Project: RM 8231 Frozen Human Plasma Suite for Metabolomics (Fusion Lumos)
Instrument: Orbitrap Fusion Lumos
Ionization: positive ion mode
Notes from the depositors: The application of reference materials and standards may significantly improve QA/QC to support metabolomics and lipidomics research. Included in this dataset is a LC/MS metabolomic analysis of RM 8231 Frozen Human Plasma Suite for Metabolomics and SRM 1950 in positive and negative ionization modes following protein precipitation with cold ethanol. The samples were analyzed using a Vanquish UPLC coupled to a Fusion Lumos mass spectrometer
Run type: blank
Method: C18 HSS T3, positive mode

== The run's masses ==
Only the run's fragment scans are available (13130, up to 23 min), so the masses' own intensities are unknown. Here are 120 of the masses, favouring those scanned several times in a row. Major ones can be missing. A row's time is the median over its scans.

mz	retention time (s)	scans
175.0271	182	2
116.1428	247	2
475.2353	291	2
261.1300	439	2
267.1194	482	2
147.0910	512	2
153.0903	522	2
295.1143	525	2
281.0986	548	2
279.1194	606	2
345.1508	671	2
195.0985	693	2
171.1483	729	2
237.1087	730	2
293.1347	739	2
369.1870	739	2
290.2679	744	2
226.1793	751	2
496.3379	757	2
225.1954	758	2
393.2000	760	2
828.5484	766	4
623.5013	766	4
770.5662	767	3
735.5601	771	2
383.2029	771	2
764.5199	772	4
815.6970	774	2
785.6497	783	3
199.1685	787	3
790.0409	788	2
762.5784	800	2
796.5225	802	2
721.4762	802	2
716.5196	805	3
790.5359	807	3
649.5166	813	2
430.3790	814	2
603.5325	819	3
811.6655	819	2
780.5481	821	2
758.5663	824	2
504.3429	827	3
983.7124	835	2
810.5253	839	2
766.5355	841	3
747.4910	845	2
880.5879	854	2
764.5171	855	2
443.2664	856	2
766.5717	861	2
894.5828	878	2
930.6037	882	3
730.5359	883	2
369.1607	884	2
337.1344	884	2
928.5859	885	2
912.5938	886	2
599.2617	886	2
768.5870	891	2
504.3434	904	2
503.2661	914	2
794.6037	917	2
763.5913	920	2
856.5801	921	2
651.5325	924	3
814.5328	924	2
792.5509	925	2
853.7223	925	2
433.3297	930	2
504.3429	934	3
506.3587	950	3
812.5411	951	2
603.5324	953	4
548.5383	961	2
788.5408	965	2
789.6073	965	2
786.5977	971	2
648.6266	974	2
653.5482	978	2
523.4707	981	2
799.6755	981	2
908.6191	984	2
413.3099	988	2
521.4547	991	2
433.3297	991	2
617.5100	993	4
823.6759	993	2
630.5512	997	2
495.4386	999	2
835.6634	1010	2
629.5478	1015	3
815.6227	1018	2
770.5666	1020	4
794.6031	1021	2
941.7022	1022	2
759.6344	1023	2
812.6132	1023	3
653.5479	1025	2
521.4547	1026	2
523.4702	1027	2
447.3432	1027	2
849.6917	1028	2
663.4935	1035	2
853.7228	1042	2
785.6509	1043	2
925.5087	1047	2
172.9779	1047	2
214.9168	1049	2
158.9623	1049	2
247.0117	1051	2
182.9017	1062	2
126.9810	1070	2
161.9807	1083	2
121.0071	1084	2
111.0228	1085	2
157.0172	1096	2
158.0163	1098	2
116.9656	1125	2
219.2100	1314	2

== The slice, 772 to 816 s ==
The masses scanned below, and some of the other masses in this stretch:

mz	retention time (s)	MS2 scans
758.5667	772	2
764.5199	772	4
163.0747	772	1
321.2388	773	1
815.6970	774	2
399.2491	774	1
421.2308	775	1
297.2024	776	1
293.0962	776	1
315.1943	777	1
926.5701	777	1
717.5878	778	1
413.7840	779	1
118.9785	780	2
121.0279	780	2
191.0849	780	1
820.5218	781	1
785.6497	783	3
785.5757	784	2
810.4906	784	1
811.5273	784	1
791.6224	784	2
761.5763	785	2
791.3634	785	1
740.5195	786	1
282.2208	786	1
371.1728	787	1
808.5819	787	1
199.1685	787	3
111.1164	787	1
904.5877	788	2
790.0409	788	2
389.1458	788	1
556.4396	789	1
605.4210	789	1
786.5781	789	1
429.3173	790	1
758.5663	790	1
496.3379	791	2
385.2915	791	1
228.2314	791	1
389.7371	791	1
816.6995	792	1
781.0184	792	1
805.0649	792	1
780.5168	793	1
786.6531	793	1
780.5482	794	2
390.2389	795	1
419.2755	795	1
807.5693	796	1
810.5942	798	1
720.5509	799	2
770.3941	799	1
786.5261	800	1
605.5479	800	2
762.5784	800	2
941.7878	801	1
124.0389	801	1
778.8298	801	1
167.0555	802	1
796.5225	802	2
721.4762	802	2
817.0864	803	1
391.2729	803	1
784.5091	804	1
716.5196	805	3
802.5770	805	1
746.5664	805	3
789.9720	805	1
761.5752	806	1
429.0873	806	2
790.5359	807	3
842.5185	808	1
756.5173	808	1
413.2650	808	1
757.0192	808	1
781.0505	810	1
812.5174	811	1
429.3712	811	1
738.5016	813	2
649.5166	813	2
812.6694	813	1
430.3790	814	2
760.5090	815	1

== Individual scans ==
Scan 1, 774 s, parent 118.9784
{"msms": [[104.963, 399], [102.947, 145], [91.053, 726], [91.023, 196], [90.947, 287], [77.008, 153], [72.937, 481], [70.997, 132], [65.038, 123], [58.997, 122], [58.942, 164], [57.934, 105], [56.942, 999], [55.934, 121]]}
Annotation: Reads as iron adduct ion (FeC2H7O2+). Confidence 0.97.

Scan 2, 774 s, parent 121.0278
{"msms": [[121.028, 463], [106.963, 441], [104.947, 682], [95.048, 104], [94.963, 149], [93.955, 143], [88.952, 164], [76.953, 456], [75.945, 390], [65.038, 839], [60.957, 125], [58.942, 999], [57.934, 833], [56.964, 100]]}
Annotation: Best ion formula, uncertain: C7H5O2+. Some main peaks are unassigned, so the spectrum may be mixed.

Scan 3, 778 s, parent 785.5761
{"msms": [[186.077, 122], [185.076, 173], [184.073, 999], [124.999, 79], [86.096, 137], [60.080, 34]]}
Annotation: Best ion formula, uncertain: C41H83N2NaO8P+. This ion alone may not settle the call. Confidence 0.55.
Peak assignments: 86.096: C5H12N+

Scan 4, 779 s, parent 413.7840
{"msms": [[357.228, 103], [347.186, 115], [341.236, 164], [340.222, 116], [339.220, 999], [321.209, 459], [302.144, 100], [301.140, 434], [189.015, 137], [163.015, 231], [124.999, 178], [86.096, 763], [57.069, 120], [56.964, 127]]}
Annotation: By mass alone: 86.096 C5H12N+, 57.069 C4H9+. Formula: undetermined. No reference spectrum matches.

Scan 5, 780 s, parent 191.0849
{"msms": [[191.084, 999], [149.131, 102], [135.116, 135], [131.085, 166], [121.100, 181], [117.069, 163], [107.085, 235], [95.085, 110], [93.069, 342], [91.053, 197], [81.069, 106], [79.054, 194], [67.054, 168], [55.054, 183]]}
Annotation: Best ion formula, uncertain: C15H11+. This spectrum alone may not be enough to confirm it.

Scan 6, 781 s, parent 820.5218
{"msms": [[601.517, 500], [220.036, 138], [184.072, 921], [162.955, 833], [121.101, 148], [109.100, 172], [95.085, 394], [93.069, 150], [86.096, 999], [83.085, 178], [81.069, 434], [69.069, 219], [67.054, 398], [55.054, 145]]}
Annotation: By mass alone: 121.101 C9H13+, 109.100 C8H13+, 95.085 C7H11+, 93.069 C7H9+, 86.096 C5H12N+, 83.085 C6H11+, 81.069 C6H9+, 69.069 C5H9+, 67.054 C5H7+, 55.054 C4H7+. Formula: undetermined. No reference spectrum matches.

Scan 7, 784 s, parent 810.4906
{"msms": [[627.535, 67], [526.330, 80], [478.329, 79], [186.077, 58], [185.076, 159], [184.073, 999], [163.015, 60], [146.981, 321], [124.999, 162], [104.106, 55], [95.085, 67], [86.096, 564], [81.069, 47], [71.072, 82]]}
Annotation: By mass alone: 104.106 C5H14NO+, 95.085 C7H11+, 86.096 C5H12N+. Formula: undetermined. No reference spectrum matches.

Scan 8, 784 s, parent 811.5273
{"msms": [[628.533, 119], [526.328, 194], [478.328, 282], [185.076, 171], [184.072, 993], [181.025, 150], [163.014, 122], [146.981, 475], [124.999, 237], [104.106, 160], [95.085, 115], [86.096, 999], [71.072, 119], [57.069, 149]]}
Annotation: Best ion formula, uncertain: C44H77NO10P+. The selected precursor is its M+1 isotope peak. Confidence 0.57.

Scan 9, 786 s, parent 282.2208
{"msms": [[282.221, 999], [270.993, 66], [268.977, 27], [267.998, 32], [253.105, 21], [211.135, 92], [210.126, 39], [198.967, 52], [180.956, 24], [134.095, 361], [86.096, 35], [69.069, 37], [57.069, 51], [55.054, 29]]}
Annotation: Tentatively DBDPA, CC(C)(C)c1ccc(Nc2ccc(C(C)(C)C)cc2)cc1 (C20H27N, [M+H]+). Confidence 0.52. Class: Benzene and substituted derivatives.
Peak assignments: 55.054: C4H7+; 57.069: C4H9+; 69.069: C5H9+; 86.096: C5H12N+; 134.095: C9H12N+; 210.126: C15H16N+; 282.221: C20H28N+ precursor
Candidates for C20H27N [M+H]+, with the chance of each: 52% DBDPA, CC(C)(C)c1ccc(Nc2ccc(C(C)(C)C)cc2)cc1; 48% none of these

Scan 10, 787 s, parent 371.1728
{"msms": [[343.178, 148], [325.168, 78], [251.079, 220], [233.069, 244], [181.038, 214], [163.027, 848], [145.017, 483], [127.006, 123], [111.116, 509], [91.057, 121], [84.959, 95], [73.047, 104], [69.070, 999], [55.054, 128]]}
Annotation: By mass alone: 111.116 C8H15+, 69.070 C5H9+, 55.054 C4H7+. Tentative formulas, best first: C16H27N4O4S+, score 0.24. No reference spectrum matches.

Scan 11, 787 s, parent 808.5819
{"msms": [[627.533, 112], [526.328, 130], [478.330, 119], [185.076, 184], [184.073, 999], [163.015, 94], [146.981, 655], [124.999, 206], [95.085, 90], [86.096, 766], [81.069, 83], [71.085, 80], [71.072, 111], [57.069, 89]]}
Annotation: Best ion formula, uncertain: C44H84NNaO8P+. Confidence 0.52.
Peak assignments: 57.069: C4H9+; 71.085: C5H11+; 81.069: C6H9+; 86.096: C5H12N+; 95.085: C7H11+; 146.981: C2H5NaO4P+

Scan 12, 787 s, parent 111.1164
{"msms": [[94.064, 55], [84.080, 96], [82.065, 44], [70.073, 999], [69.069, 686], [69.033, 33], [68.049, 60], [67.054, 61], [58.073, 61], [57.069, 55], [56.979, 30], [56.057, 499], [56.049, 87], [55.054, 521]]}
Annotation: Ion formula C8H15+; adduct and structure open. Some main peaks are unassigned, so the spectrum may be mixed.

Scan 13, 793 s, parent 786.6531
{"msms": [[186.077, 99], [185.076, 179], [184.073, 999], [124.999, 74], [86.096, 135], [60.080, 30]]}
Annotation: Probably SM 40:2;O2, C45H89N2O6P, as [M+H]+. The selected precursor is its M+1 isotope peak. Confidence 0.83.

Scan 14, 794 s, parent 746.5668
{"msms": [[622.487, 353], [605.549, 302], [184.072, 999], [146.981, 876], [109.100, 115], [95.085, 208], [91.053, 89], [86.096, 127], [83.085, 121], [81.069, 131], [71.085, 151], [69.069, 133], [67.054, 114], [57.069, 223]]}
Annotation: Best ion formula, uncertain: C41H81NO8P+. Confidence 0.77. Class: Glycerophospholipids.
Peak assignments: 57.069: C4H9+; 67.054: C5H7+; 69.069: C5H9+; 71.085: C5H11+; 81.069: C6H9+; 83.085: C6H11+; 86.096: C5H12N+; 91.053: C7H7+; 95.085: C7H11+; 109.100: C8H13+; 184.072: C5H15NO4P+

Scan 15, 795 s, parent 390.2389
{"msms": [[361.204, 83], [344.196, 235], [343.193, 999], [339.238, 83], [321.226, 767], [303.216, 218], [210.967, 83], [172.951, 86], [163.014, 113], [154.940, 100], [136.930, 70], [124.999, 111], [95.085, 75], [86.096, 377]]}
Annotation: By mass alone: 95.085 C7H11+, 86.096 C5H12N+. Commonly read as 86.096 (leucine or isoleucine immonium), though other structures fit. Formula: undetermined. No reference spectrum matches.

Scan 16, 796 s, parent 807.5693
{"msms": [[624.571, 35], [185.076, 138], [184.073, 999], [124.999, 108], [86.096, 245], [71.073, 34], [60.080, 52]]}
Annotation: Best ion formula, uncertain: C44H82NNaO8P+. The selected precursor is its M+1 isotope peak. Confidence 0.77.

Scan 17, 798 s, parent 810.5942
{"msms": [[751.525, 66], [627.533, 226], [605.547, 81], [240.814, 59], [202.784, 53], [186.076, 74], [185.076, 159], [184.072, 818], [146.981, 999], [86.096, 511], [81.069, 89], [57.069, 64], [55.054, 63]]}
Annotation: Best ion formula, uncertain: C46H85NO8P+. A better scan would help confirm this. Confidence 0.67.
Peak assignments: 55.054: C4H7+; 57.069: C4H9+; 81.069: C6H9+; 86.096: C5H12N+; 184.072: C5H15NO4P+; 605.547: C39H73O4+; 627.533: C44H69NO+•

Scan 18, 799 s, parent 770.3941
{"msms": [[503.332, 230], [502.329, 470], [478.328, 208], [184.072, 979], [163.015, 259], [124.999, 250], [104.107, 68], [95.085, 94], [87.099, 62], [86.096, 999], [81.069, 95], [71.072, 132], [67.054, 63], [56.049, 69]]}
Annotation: By mass alone: 104.107 C5H14NO+, 95.085 C7H11+, 86.096 C5H12N+, 81.069 C6H9+, 67.054 C5H7+, 56.049 C3H6N+. Formula: undetermined. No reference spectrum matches.

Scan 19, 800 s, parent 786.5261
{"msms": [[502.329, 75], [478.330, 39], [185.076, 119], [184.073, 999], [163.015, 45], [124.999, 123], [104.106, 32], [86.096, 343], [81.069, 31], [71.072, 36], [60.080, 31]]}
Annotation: Probably PC 34:4;O2, C42H76NO10P, as [M+H]+. Confidence 0.78.
Peak assignments: 86.096: C5H12N+; 124.999: C2H6O4P+; 163.015: C5H8O4P+; 184.073: C5H15NO4P+

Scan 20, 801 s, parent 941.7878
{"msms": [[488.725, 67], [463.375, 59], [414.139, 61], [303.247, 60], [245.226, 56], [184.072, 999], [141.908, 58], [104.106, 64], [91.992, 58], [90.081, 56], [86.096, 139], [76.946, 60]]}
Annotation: By mass alone: 104.106 C5H14NO+, 86.096 C5H12N+. Formula: undetermined. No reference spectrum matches.

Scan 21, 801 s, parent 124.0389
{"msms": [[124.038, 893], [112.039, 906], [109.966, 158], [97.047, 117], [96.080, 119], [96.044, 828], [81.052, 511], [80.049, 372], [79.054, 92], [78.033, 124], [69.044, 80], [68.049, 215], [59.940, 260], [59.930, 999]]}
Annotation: Ion formula C6H6NO2+; adduct and structure open. May be an in-source fragment. Confidence 0.99.
Peak assignments: 68.049: C4H6N+; 78.033: C5H4N+; 80.049: C5H6N+; 96.044: C5H6NO+; 124.038: C6H6NO2+ precursor

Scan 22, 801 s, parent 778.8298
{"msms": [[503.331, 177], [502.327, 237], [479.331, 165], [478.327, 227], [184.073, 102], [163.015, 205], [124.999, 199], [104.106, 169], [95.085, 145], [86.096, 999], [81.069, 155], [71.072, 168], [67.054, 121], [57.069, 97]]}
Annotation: By mass alone: 104.106 C5H14NO+, 95.085 C7H11+, 86.096 C5H12N+, 81.069 C6H9+, 67.054 C5H7+, 57.069 C4H9+. Commonly read as 104.106 (choline), though other structures fit. Formula: undetermined. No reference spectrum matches.

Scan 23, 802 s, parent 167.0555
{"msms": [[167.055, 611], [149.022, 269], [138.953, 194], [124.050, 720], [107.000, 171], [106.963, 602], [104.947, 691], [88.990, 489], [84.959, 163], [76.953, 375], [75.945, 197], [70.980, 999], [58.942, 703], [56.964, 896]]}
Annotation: C6H7N4O2+; most likely C6H6N4O2 as [M+H]+. No structure assigned. Some main peaks are unassigned, so the spectrum may be mixed.

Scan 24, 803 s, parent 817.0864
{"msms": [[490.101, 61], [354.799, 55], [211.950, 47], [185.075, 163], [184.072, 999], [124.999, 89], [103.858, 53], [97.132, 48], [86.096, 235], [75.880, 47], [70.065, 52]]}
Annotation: By mass alone: 86.096 C5H12N+, 70.065 C4H8N+. Formula: undetermined. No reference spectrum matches.

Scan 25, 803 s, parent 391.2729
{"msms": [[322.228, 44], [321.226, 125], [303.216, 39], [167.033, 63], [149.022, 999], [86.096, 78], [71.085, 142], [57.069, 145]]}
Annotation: By mass alone: 86.096 C5H12N+, 71.085 C5H11+, 57.069 C4H9+. Formula: undetermined. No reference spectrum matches.

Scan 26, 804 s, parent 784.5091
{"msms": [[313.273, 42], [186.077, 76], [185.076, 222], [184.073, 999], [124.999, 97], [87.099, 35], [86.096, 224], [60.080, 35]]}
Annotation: C42H75NO10P+; most likely C42H74NO10P as [M+H]+. No structure assigned. Confidence 0.97. Class: Glycerophospholipids.
Peak assignments: 86.096: C5H12N+; 124.999: C2H6O4P+; 184.073: C5H15NO4P+

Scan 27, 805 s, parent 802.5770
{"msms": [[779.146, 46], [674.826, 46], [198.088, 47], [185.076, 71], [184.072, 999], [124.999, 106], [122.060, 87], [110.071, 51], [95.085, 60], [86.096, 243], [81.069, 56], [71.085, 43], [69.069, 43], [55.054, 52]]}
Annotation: By mass alone: 122.060 C7H8NO+, 95.085 C7H11+, 86.096 C5H12N+, 81.069 C6H9+, 55.054 C4H7+. Formula: undetermined. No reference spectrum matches.

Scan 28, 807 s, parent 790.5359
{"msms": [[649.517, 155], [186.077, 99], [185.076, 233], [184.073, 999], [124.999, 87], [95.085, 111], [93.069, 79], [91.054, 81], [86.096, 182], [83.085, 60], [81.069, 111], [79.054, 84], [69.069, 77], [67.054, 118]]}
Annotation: Best ion formula, uncertain: C45H77NO8P+. Confidence 0.84. Class: Glycerophospholipids. A better scan would help confirm this.
Peak assignments: 67.054: C5H7+; 69.069: C5H9+; 79.054: C6H7+; 81.069: C6H9+; 83.085: C6H11+; 86.096: C5H12N+; 91.054: C7H7+; 93.069: C7H9+; 95.085: C7H11+; 124.999: C2H6O4P+; 184.073: C5H15NO4P+; 649.517: C43H69O4+

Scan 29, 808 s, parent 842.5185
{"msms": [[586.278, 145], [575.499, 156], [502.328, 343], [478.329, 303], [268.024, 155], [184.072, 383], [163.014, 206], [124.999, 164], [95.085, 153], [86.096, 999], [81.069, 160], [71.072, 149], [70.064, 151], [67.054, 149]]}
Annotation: By mass alone: 95.085 C7H11+, 86.096 C5H12N+, 81.069 C6H9+, 70.064 C4H8N+, 67.054 C5H7+. Commonly read as 70.064 (proline immonium), though other structures fit. Formula: undetermined. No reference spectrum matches.

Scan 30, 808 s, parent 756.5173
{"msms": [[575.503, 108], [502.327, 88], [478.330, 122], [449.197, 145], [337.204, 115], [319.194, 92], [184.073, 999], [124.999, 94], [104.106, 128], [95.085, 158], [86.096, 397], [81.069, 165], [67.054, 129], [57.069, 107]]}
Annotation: By mass alone: 104.106 C5H14NO+, 95.085 C7H11+, 86.096 C5H12N+, 81.069 C6H9+, 67.054 C5H7+, 57.069 C4H9+. Formula: undetermined. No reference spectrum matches.

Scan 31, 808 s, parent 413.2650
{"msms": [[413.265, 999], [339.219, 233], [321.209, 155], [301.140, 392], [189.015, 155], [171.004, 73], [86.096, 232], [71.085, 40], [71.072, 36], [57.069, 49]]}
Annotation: By mass alone: 86.096 C5H12N+, 71.085 C5H11+, 57.069 C4H9+. Commonly read as 86.096 (leucine or isoleucine immonium), though other structures fit. Formula: undetermined. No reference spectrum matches.

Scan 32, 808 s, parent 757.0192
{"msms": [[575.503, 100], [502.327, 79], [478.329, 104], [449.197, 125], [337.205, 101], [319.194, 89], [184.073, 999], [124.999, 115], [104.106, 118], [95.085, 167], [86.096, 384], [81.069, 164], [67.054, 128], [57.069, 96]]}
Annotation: By mass alone: 104.106 C5H14NO+, 95.085 C7H11+, 86.096 C5H12N+, 81.069 C6H9+, 67.054 C5H7+, 57.069 C4H9+. Formula: undetermined. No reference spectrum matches.

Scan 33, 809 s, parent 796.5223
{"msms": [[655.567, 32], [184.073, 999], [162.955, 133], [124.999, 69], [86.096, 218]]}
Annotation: Probably PC 34:2, C42H80NO8P, as [M+K]+. This ion alone may not settle the call. Confidence 0.76.
Peak assignments: 86.096: C5H12N+; 162.955: C2H5KO4P+

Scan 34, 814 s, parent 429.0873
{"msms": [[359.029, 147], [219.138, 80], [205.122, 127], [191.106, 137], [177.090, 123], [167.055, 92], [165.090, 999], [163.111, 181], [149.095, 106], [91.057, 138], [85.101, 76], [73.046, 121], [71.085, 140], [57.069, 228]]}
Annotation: Reads as siloxane background ion. A better scan would help confirm this. Confidence 0.93.

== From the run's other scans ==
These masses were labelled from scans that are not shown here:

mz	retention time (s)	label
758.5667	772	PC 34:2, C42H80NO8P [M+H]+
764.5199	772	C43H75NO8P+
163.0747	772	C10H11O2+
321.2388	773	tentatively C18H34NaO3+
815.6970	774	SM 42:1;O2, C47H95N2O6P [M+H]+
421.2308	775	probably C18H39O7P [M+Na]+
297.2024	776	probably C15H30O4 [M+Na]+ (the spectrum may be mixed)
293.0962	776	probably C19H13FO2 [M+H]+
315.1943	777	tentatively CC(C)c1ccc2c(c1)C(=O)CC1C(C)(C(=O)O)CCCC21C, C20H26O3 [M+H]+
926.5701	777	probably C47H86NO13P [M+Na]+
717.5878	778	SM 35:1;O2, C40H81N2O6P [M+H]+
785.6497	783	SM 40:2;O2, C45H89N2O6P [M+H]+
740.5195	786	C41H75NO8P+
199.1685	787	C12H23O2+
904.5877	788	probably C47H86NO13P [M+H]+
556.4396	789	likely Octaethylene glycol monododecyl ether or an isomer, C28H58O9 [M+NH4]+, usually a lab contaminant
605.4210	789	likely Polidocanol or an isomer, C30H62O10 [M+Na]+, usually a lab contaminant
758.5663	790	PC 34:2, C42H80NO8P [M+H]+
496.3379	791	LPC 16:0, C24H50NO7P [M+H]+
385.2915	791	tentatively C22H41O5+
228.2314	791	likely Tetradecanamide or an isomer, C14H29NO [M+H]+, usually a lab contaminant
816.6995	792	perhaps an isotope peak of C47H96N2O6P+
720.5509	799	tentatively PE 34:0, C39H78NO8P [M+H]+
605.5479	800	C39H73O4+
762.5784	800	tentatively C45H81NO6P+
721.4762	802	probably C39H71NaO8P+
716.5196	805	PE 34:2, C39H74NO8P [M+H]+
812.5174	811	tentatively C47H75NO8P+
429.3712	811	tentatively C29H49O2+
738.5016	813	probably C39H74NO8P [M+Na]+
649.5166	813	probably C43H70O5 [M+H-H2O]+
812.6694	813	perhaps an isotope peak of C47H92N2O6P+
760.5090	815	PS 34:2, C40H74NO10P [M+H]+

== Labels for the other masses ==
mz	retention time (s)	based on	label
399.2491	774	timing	probably [M+H]+ of the molecule that gives 421.2308 (C18H39O7P)
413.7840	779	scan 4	unlabelled
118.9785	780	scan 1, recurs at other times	probably an iron adduct ion (perhaps background, or a peak's tail)
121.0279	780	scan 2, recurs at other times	tentatively C7H5O2+ (the spectrum may be mixed) (perhaps background, or a peak's tail)
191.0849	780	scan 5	tentatively C15H11+
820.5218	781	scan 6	unlabelled
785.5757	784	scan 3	tentatively C41H83N2NaO8P+
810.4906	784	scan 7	unlabelled
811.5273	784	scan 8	perhaps an isotope peak of C44H77NO10P+
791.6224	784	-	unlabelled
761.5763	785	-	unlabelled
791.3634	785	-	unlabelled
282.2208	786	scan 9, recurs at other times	tentatively DBDPA, C20H27N [M+H]+, usually a lab contaminant (perhaps background, or a peak's tail)
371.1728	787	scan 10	unlabelled
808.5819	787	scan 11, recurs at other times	tentatively C44H84NNaO8P+ (perhaps background, or a peak's tail)
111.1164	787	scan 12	probably C8H15+ (the spectrum may be mixed)
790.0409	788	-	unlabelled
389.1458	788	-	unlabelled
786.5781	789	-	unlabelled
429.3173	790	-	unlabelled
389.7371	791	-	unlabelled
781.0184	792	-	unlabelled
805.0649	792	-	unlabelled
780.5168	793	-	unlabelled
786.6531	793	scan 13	perhaps an isotope peak of C45H90N2O6P+
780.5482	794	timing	probably [M+Na]+ of the molecule that gives 758.5663 (PC 34:2)
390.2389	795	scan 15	unlabelled
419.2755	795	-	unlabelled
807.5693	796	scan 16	perhaps an isotope peak of C44H82NNaO8P+
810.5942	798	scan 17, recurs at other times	tentatively C46H85NO8P+ (perhaps background, or a peak's tail)
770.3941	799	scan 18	unlabelled
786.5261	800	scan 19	likely PC 34:4;O2, C42H76NO10P [M+H]+
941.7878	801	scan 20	unlabelled
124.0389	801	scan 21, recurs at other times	C6H6NO2+ (perhaps background, or a peak's tail)
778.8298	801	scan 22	unlabelled
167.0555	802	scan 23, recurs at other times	probably C6H6N4O2 [M+H]+ (the spectrum may be mixed) (perhaps background, or a peak's tail)
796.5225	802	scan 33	likely PC 34:2, C42H80NO8P [M+K]+
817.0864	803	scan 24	unlabelled
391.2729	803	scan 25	unlabelled
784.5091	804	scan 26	probably C42H74NO10P [M+H]+
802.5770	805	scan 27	unlabelled
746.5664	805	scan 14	tentatively C41H81NO8P+
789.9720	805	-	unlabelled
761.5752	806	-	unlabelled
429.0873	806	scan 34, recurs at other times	probably a siloxane background ion (perhaps background, or a peak's tail)
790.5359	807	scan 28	tentatively C45H77NO8P+
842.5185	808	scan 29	unlabelled
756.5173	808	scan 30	unlabelled
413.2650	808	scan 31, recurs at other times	unlabelled (perhaps background, or a peak's tail)
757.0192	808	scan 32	unlabelled
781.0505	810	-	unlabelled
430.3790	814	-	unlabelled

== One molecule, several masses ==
- At 775 s, 2 masses probably come from one molecule, C18H39O7P: 421.2308 [M+Na]+ and 399.2491 [M+H]+.
- At 790 s, 2 masses probably come from one molecule, PC 34:2 (C42H80NO8P): 758.5663 [M+H]+ and 780.5482 [M+Na]+.